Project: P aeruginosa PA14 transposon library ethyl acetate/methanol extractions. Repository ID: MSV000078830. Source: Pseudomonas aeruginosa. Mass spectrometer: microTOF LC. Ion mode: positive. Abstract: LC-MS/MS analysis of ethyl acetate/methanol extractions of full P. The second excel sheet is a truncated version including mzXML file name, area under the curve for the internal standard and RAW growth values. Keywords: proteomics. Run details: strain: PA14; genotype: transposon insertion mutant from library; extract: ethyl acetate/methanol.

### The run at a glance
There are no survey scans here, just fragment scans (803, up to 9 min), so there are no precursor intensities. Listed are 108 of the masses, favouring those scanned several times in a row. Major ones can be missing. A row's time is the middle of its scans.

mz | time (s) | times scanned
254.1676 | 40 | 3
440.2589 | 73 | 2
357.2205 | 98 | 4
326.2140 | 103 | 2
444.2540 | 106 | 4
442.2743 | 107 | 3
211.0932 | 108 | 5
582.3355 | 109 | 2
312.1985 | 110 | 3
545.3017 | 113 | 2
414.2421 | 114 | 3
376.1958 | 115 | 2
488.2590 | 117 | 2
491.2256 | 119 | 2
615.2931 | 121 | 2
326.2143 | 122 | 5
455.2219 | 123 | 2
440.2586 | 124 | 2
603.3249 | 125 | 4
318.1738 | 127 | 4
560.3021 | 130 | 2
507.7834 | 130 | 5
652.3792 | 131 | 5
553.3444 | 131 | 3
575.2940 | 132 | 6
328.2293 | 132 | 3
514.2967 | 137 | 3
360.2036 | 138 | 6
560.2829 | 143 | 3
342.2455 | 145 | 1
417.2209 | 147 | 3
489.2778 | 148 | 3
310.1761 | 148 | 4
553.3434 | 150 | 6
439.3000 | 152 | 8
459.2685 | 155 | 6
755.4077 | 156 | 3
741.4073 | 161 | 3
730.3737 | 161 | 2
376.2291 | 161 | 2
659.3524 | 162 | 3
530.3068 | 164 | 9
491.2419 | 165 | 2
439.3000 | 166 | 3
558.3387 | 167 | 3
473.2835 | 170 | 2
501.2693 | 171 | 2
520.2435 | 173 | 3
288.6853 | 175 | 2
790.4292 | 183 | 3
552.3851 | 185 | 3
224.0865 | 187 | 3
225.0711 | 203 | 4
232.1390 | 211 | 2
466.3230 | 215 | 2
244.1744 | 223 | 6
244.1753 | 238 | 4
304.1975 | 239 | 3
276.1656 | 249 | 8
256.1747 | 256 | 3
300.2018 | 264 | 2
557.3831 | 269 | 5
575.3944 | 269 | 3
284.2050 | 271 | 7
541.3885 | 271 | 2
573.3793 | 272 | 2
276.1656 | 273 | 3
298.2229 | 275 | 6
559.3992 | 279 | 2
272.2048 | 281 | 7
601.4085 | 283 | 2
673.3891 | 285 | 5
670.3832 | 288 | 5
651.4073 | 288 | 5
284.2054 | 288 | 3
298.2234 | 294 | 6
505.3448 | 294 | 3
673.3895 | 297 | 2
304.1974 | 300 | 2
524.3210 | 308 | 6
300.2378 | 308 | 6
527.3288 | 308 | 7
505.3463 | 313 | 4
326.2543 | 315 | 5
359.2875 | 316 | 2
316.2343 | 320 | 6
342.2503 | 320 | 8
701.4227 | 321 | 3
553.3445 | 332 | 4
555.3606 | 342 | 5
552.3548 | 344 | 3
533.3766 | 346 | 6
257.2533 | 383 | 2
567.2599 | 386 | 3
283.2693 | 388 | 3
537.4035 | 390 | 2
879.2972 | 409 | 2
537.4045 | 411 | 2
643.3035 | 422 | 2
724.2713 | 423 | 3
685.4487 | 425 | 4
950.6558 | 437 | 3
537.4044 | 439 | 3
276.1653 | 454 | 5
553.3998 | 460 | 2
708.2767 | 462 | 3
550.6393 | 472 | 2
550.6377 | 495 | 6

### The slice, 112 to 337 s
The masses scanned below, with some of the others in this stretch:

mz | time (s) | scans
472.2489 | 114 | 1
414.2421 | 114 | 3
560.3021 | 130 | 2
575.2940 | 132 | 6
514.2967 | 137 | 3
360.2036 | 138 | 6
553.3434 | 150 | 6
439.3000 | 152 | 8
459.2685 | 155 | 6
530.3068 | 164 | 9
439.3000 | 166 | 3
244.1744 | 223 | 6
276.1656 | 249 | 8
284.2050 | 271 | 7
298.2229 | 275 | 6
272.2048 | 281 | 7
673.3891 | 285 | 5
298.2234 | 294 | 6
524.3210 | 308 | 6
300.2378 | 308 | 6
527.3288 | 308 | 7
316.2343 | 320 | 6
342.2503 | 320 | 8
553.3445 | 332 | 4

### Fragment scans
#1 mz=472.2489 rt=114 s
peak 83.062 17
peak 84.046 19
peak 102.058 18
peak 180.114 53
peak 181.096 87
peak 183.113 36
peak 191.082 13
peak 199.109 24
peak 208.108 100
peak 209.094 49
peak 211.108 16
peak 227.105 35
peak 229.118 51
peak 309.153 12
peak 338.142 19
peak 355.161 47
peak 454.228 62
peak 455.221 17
Ion C20H34N5O8+, likely [M+H]+ of C20H33N5O8; structure open. (p = 0.97).
Peak assignments: 454.228: C20H32N5O7+ (H2O lost); 355.161: C15H23N4O6+; 229.118: C10H17N2O4+; 211.108: C10H15N2O3+; 208.108: C10H14N3O2+; 199.109: C9H15N2O3+; 191.082: C10H11N2O2+; 183.113: C9H15N2O2+; 181.096: C9H13N2O2+; 180.114: C9H14N3O+; 84.046: C4H6NO+; 83.062: C4H7N2+
Chance of each structure for C20H33N5O8 [M+H]+: CC(C)C(NC(=O)C(CCC(=O)O)NC(=O)C1CCCN1C(=O)C(N)CCC(N)=O)C(=O)O (in silico) 17%; none of these 83%

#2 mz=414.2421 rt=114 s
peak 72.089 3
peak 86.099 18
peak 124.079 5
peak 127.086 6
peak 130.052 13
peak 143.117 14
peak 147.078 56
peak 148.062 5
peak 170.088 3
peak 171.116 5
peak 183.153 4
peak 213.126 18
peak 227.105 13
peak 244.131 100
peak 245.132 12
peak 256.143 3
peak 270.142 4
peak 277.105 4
Ion C18H32N5O6+, likely [M+H]+ of C18H31N5O6; structure open. (p = 0.95). Class: Polypeptides.
Peak assignments: 213.126: C15H17O+; 171.116: C13H15+; 148.062: C6H6N5+; 147.078: C5H11N2O3+; 143.117: C7H15N2O+; 127.086: C6H11N2O+
Chance of each structure for C18H31N5O6 [M+H]+: CCC(C)C(NC(=O)CN)C(=O)N1CCCC1C(=O)NC(CCC(N)=O)C(=O)O (in silico) 11%; CC(C)CC(NC(=O)CN)C(=O)N1CCCC1C(=O)NC(CCC(N)=O)C(=O)O (in silico) 5%; none of these 84%

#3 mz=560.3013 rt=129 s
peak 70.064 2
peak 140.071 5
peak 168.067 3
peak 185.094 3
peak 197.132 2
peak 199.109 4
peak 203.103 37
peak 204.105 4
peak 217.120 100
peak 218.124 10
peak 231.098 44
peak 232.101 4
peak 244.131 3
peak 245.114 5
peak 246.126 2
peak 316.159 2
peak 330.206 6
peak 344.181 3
Ion C24H42N5O10+, likely [M+H]+ of C24H41N5O10; structure open. (p = 0.99). Class: Polypeptides.
Peak assignments: 245.114: C10H17N2O5+; 231.098: C9H15N2O5+; 203.103: C8H15N2O4+; 140.071: C7H10NO2+
Chance of each structure for C24H41N5O10 [M+H]+: CCC(C)C(NC(=O)C(CCC(=O)O)NC(=O)C(N)C(C)O)C(=O)N1CCCC1C(=O)NC(C(=O)O)C(C)O (in silico) 12%; CC(C)CC(NC(=O)C(CCC(=O)O)NC(=O)C(N)C(C)O)C(=O)N1CCCC1C(=O)NC(C(=O)O)C(C)O (in silico) 7%; none of these 81%

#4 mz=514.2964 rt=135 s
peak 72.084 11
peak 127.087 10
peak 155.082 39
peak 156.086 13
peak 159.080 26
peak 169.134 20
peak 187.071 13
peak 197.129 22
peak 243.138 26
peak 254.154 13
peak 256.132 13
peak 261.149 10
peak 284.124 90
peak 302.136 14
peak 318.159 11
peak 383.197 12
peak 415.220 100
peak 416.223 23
Ion C23H40N5O8+, likely [M+H]+ of C23H39N5O8; structure open. (p = 0.94).
Peak assignments: 415.220: C18H31N4O7+ (C5H9NO lost); 318.159: C8H24N5O8+; 302.136: C12H20N3O6+; 284.124: C12H18N3O5+; 261.149: C16H21O3+; 254.154: C17H20NO+; 243.138: C16H19O2+; 197.129: C10H17N2O2+; 187.071: C7H11N2O4+; 169.134: C9H17N2O+; 159.080: C11H11O+; 155.082: C7H11N2O2+; 127.087: C6H11N2O+

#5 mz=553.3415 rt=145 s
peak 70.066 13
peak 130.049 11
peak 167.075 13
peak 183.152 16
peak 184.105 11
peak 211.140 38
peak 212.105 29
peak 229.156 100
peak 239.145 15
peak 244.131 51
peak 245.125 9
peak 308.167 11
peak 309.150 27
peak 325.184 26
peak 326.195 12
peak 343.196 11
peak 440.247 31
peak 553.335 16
Ion C26H45N6O7+, likely [M+H]+ of C26H44N6O7; structure open. (p = 0.95).
Peak assignments: 553.335: C26H45N6O7+ precursor; 440.247: C20H34N5O6+; 309.150: C9H21N6O6+; 308.167: C13H26NO7+; 245.125: C9H17N4O4+; 229.156: C11H21N2O3+; 211.140: C6H19N4O4+; 130.049: C5H8NO3+; 70.066: C4H8N+

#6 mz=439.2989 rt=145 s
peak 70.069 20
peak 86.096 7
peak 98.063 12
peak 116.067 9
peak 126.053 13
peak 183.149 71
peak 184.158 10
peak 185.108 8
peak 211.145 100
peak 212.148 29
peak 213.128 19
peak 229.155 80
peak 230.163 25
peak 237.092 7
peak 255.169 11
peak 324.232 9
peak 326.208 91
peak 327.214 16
Ion C22H39N4O5+, likely [M+H]+ of C22H38N4O5; structure open. (p = 0.94).
Peak assignments: 237.092: C16H13O2+; 229.155: C11H21N2O3+; 213.128: C15H17O+; 211.145: C11H19N2O2+; 185.108: C12H13N2+; 183.149: C10H19N2O+; 86.096: C5H12N+
Chance of each structure for C22H38N4O5 [M+H]+: CC(C)CC(N)C(=O)N1CCCC1C(=O)N1CCCC1C(=O)NC(CC(C)C)C(=O)O 9%; CCC(C)C(N)C(=O)N1CCCC1C(=O)N1CCCC1C(=O)NC(CC(C)C)C(=O)O (in silico) 7%; CCC(C)C(NC(=O)C1CCCN1C(=O)C1CCCN1C(=O)C(N)CC(C)C)C(=O)O (in silico) 4%; CCC(C)C(N)C(=O)N1CCCC1C(=O)N1CCCC1C(=O)NC(C(=O)O)C(C)CC (in silico) 4%; none of these 76%

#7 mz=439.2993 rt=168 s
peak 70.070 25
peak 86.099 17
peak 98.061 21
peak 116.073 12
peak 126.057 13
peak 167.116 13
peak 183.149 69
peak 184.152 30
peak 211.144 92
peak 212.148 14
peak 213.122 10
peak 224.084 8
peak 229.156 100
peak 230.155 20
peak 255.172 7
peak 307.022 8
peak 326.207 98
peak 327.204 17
Ion C22H39N4O5+, likely [M+H]+ of C22H38N4O5; structure open. (p = 0.94).
Peak assignments: 326.207: C16H28N3O4+; 255.172: C13H23N2O3+; 230.155: C15H20NO+; 224.084: C13H10N3O+; 211.144: C11H19N2O2+; 183.149: C10H19N2O+; 167.116: C9H15N2O+; 98.061: C5H8NO+
Chance of each structure for C22H38N4O5 [M+H]+: CC(C)CC(N)C(=O)N1CCCC1C(=O)N1CCCC1C(=O)NC(CC(C)C)C(=O)O 9%; CCC(C)C(N)C(=O)N1CCCC1C(=O)N1CCCC1C(=O)NC(CC(C)C)C(=O)O (in silico) 7%; CCC(C)C(NC(=O)C1CCCN1C(=O)C1CCCN1C(=O)C(N)CC(C)C)C(=O)O (in silico) 4%; CCC(C)C(N)C(=O)N1CCCC1C(=O)N1CCCC1C(=O)NC(C(=O)O)C(C)CC (in silico) 4%; none of these 76%

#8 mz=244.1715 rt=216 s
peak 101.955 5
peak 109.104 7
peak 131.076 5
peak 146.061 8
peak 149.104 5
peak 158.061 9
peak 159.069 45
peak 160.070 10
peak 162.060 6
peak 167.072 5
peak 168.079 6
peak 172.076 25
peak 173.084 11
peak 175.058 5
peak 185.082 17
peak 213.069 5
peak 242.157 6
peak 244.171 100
The ion is C16H22NO+. (p = 0.91).
Peak assignments: 244.171: C16H22NO+ precursor; 172.076: C11H10NO+ (C5H12 lost); 158.061: C10H8NO+ (C6H14 lost); 146.061: C9H8NO+ (C7H14 lost)
Chance of each structure for C16H21NO [M+H]+: HHQ, CCCCCCCc1cc(=O)c2ccccc2[nH]1 6%; 2-(5-methylhexyl)-1H-quinolin-4-one, CC(C)CCCCc1cc(=O)c2ccccc2[nH]1 4%; none of these 90%

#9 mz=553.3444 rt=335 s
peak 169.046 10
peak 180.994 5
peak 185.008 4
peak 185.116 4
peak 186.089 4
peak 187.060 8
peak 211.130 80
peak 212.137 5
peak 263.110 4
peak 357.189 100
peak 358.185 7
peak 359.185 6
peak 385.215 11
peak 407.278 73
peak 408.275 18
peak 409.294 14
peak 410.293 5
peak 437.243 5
Ion C28H50NaO9+, likely [M+Na]+ of C28H50O9; structure open. (p = 0.94). Class: Fatty Acyls.
Peak assignments: 407.278: C22H40NaO5+; 385.215: C18H34NaO7+; 211.130: C10H20NaO3+; 185.008: C7H5O6+; 169.046: C6H10NaO4+
Chance of each structure for C28H50O9 [M+Na]+: CCCCCCC=CCC(CC(=O)OC(CCCCCCC)CC(=O)O)OC1OC(C)C(O)C(O)C1O 12%; CCCCCCCC=CC(CC(=O)O)OC(=O)CC(CCCCCCC)OC1OC(C)C(O)C(O)C1O (in silico) 11%; none of these 77%

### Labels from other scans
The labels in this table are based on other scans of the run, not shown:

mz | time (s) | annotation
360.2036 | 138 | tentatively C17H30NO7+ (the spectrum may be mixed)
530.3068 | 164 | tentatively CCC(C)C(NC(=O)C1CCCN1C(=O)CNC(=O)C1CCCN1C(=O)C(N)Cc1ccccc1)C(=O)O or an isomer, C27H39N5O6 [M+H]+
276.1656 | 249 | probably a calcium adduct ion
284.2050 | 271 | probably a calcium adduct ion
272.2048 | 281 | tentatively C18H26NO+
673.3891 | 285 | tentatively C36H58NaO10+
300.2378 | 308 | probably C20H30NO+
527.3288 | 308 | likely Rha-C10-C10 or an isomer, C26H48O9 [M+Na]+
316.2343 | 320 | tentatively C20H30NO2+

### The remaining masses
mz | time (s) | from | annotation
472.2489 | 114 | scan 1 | probably C20H33N5O8 [M+H]+
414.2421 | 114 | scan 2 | probably C18H31N5O6 [M+H]+
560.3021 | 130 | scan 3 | probably C24H41N5O10 [M+H]+
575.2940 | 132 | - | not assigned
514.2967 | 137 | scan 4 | probably C23H39N5O8 [M+H]+
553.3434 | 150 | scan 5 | probably C26H44N6O7 [M+H]+
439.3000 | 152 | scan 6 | probably C22H38N4O5 [M+H]+
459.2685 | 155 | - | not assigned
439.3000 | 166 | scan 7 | probably C22H38N4O5 [M+H]+
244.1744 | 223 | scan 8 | C16H22NO+
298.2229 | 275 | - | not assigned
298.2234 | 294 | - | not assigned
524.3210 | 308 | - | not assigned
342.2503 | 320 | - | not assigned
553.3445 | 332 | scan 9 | probably C28H50O9 [M+Na]+